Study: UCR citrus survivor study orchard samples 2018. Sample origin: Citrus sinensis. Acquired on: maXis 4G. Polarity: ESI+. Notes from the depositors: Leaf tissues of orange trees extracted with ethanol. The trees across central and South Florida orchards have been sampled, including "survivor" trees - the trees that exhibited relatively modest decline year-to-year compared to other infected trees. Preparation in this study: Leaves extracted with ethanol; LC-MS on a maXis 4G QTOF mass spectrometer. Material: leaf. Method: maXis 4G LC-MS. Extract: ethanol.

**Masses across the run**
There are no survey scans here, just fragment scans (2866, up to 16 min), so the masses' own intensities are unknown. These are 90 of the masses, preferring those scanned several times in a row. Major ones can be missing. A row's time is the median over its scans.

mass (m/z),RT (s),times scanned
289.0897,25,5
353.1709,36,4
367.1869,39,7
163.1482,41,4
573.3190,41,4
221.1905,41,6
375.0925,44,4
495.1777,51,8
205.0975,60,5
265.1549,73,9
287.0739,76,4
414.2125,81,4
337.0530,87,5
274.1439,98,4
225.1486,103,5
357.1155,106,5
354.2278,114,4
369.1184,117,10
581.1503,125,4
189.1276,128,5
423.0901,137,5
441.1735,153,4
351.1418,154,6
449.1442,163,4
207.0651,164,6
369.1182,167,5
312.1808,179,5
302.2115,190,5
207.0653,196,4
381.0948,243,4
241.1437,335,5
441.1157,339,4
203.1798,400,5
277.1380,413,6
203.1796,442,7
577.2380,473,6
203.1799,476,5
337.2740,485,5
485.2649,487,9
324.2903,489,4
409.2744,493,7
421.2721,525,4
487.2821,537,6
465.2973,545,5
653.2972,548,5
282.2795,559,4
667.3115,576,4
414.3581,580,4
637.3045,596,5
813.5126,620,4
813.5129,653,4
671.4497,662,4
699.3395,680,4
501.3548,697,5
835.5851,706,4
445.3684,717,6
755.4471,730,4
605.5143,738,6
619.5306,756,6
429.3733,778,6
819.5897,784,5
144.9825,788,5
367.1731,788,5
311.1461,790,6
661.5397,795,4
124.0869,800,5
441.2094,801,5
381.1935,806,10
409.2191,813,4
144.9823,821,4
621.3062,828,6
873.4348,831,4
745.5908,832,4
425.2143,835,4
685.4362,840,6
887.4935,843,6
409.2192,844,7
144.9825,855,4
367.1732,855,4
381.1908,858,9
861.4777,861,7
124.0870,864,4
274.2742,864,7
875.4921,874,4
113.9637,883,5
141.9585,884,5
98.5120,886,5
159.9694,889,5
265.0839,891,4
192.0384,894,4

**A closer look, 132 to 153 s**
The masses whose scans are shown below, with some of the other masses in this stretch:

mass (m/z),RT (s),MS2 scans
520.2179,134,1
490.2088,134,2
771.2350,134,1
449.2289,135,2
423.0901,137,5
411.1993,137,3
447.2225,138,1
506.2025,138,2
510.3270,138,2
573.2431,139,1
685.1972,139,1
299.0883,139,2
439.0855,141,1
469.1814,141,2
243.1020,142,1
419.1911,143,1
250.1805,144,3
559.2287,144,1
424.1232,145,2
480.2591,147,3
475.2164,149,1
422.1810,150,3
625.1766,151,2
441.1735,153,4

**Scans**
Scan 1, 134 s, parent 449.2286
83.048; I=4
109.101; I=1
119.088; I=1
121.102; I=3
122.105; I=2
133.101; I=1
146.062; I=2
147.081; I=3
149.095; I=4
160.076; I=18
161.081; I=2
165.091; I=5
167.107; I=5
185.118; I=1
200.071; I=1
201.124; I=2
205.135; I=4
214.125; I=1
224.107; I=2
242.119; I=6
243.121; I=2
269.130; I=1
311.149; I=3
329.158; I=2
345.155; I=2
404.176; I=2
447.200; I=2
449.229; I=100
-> Small ions: 167.107 C10H15O2+, 165.091 C10H13O2+, 133.101 C10H13+, 109.101 C8H13+.

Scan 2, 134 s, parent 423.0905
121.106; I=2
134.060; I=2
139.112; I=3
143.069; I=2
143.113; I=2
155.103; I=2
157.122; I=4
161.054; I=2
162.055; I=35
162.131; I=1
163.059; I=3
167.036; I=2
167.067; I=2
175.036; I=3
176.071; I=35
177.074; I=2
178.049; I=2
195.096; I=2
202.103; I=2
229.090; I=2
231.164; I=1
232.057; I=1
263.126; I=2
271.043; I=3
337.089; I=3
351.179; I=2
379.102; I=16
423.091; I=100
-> Best ion formula, uncertain: C17H20NaO11+.

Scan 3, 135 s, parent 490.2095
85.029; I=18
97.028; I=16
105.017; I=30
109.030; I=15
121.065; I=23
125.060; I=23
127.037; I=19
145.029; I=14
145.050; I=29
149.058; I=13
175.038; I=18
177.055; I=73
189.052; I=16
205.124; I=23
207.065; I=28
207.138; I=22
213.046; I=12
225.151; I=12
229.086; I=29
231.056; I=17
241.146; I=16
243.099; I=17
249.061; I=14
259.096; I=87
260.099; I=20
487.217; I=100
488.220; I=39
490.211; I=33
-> Ion C25H32NO9+, likely [M+H]+ of C25H31NO9; structure open. A better scan would help confirm this. (p = 0.77).
Fragment ions:
  490.211 = C25H32NO9+ precursor
  259.096 = C15H15O4+
  249.061 = C9H13O8+
  241.146 = C16H19NO+•
  229.086 = C14H13O3+
  225.151 = C16H19N+•
  207.138 = C13H19O2+
  207.065 = C11H11O4+
  177.055 = C10H9O3+
  145.050 = C6H9O4+
  145.029 = C9H5O2+
  125.060 = C7H9O2+
  121.065 = C8H9O+
  97.028 = C5H5O2+
  85.029 = C4H5O2+
Chance of each structure for C25H31NO9 [M+H]+:
  CNCCc1ccc(OC2OC(COC(=O)C=Cc3ccc(O)c(OC)c3)C(O)C(O)C2O)cc1 (in silico) (13%)
  none of these (87%)

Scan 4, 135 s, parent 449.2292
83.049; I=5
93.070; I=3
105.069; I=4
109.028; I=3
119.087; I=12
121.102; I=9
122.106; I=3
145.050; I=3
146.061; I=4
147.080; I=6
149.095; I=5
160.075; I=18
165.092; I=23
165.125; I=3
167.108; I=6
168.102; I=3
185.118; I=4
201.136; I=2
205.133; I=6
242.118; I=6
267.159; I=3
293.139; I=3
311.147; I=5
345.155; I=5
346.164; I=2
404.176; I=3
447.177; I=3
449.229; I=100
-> Small ions: 105.069 C8H9+, 93.070 C7H9+.

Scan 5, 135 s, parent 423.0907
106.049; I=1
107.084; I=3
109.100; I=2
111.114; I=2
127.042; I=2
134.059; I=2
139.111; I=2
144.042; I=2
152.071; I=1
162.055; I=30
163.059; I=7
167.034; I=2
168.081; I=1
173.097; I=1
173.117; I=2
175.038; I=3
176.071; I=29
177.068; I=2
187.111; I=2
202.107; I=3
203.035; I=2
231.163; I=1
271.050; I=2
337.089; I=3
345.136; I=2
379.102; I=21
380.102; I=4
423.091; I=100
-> Ion formula C17H20NaO11+; adduct and structure open. A better scan would help confirm this.

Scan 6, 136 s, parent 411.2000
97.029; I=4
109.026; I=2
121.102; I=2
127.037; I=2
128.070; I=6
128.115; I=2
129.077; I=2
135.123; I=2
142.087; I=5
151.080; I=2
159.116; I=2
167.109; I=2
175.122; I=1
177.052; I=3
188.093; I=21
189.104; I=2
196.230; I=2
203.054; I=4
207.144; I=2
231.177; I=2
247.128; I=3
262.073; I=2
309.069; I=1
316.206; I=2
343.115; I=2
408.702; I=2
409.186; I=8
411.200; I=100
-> Small ions: 159.116 C12H15+, 142.087 C7H12NO2+, 97.029 C5H5O2+.

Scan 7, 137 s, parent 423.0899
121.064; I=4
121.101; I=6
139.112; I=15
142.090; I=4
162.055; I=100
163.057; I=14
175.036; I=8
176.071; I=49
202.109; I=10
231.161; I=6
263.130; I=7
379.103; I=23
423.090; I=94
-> Best ion formula, uncertain: C17H20NaO11+. A better scan would help confirm this. Much of the strong signal is not assigned to this ion.

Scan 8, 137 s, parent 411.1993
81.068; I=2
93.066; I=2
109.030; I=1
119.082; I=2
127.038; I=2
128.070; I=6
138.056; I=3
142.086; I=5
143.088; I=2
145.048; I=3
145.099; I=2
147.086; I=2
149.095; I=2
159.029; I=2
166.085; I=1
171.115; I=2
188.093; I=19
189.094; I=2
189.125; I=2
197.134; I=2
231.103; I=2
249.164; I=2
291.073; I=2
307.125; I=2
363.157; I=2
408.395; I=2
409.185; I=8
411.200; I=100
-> Small ions: 142.086 C7H12NO2+.

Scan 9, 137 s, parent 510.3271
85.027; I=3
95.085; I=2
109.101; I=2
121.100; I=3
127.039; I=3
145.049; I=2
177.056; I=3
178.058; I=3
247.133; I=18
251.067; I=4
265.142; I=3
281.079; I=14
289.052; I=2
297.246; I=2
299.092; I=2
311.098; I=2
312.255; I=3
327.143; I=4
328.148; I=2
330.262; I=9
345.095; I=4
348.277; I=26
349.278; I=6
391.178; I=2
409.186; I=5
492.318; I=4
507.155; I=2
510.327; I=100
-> Ion C24H48NO10+, likely [M+H]+ of C24H47NO10; structure open.

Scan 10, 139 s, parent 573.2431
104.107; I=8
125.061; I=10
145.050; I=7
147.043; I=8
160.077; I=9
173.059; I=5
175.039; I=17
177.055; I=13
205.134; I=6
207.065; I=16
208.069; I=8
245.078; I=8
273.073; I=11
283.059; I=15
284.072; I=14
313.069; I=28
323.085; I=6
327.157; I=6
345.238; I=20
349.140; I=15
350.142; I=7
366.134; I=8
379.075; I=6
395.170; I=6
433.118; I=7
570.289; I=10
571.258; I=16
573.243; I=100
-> Best ion formula, uncertain: C29H37N2O10+. A better scan would help confirm this. (p = 0.69).
Fragment ions:
  573.243 = C29H37N2O10+ precursor
  395.170 = C20H27O8+
  379.075 = C16H15N2O9+
  366.134 = C21H20NO5+
  349.140 = C17H21N2O6+
  323.085 = C11H17NO10+•
  313.069 = C17H13O6+
  284.072 = C19H10NO2+
  283.059 = C16H11O5+
  273.073 = C10H13N2O7+
  207.065 = C11H11O4+
  177.055 = C10H9O3+
  175.039 = C10H7O3+
  173.059 = C11H9O2+
  145.050 = C6H9O4+
  104.107 = C5H14NO+

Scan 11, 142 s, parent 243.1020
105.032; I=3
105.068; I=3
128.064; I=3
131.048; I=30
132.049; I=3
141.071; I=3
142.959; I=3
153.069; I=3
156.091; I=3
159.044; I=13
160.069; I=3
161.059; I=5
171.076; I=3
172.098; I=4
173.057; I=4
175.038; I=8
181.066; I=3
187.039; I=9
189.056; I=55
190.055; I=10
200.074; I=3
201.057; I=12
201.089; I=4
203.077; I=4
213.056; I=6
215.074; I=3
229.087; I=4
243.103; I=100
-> Losses from the precursor: C4H8 to 187.039.

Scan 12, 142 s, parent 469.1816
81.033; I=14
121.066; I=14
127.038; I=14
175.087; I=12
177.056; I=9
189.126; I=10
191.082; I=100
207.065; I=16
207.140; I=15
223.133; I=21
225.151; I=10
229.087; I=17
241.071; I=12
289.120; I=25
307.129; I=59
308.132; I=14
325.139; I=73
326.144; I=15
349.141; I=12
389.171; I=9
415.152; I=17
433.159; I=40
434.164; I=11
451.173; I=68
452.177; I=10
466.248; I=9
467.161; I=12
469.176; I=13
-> Losses from the precursor: 2 H2O to 433.159, C6H10O5 to 307.129.

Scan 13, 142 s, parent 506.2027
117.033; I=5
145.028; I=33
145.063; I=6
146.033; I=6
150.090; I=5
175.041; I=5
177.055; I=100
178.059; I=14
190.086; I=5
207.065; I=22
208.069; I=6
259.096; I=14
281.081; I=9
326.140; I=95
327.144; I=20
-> Best ion formula, uncertain: C25H32NO10+. (p = 0.82).
Fragment ions:
  326.140 = C19H20NO4+
  281.081 = C17H13O4+
  259.096 = C15H15O4+
  207.065 = C11H11O4+
  190.086 = C11H12NO2+
  177.055 = C10H9O3+
  150.090 = C9H12NO+
  145.028 = C9H5O2+
  117.033 = C8H5O+

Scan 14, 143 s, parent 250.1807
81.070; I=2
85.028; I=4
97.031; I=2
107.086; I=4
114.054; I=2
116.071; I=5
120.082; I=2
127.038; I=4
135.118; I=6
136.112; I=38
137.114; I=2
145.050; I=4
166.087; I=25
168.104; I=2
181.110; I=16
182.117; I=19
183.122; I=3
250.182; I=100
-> Candidate ion formulas, none certain: C15H24NO2+, score 0.77. If right, neutral C15H23NO2, [M+H]+. Assuming C15H24NO2+: assigned product ions: 182.117 C10H16NO2+, 166.087 C9H12NO2+, 136.112 C9H14N+, 135.118 C10H15+, 116.071 C5H10NO2+, 107.086 C8H11+, 85.028 C4H5O2+, 81.070 C6H9+.

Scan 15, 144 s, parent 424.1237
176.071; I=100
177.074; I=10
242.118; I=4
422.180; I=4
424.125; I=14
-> Ion C19H22NO10+, likely [M+H]+ of C19H21NO10; structure open. (p = 0.81).
Fragment ions:
  424.125 = C19H22NO10+ precursor
  242.118 = C15H16NO2+
  176.071 = C10H10NO2+
Chance of each structure for C19H21NO10 [M+H]+:
  Cn1c(=O)cc(OC2OC(COC(=O)CC(=O)O)C(O)C(O)C2O)c2ccccc21 (in silico) (14%)
  none of these (86%)

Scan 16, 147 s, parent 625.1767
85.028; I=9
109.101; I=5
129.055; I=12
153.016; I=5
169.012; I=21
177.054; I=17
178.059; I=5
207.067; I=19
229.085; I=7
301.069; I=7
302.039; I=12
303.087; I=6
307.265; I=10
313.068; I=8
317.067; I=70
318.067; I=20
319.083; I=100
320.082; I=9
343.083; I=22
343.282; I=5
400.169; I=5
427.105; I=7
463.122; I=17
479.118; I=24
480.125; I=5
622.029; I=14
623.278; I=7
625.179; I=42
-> Ion formula C28H33O16+; adduct and structure open.

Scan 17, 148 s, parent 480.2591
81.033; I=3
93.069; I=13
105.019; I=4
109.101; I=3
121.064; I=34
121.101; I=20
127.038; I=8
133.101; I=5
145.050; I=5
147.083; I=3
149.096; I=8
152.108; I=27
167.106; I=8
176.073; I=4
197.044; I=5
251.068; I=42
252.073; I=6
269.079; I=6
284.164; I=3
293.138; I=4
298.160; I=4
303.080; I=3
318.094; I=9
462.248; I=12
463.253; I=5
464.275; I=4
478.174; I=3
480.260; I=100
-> Losses from the precursor: H2O to 462.248. Small ions: 149.096 C10H13O+, 133.101 C10H13+, 121.101 C9H13+, 109.101 C8H13+, 93.069 C7H9+.

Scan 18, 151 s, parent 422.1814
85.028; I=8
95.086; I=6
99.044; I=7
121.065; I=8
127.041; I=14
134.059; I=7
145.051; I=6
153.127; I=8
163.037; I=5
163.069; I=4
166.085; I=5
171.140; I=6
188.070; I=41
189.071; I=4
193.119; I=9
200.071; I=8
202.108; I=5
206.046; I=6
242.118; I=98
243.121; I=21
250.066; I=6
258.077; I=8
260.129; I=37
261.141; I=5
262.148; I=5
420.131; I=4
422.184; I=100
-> Losses from the precursor: C6H10O5 to 260.129, C6H12O6 to 242.118. Small ions: 153.127 C10H17O+, 121.065 C8H9O+, 99.044 C5H7O2+, 85.028 C4H5O2+.

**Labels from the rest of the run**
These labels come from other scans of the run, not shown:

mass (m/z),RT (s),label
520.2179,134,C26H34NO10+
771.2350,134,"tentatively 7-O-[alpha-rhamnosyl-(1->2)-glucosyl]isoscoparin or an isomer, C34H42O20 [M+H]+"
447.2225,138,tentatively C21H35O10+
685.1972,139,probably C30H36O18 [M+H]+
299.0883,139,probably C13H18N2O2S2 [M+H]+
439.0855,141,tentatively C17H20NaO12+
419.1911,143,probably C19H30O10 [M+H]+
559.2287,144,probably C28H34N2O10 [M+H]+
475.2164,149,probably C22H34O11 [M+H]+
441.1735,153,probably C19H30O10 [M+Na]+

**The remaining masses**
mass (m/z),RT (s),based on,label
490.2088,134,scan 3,probably C25H31NO9 [M+H]+
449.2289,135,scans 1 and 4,unlabelled
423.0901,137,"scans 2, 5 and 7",tentatively C17H20NaO11+
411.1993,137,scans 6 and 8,unlabelled
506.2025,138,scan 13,tentatively C25H32NO10+
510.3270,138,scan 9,probably C24H47NO10 [M+H]+
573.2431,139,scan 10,tentatively C29H37N2O10+
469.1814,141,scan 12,unlabelled
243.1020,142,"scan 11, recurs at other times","unlabelled (perhaps background, or a peak's tail)"
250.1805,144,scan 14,unlabelled
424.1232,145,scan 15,probably C19H21NO10 [M+H]+
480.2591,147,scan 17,unlabelled
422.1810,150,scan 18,unlabelled
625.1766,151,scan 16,probably C28H33O16+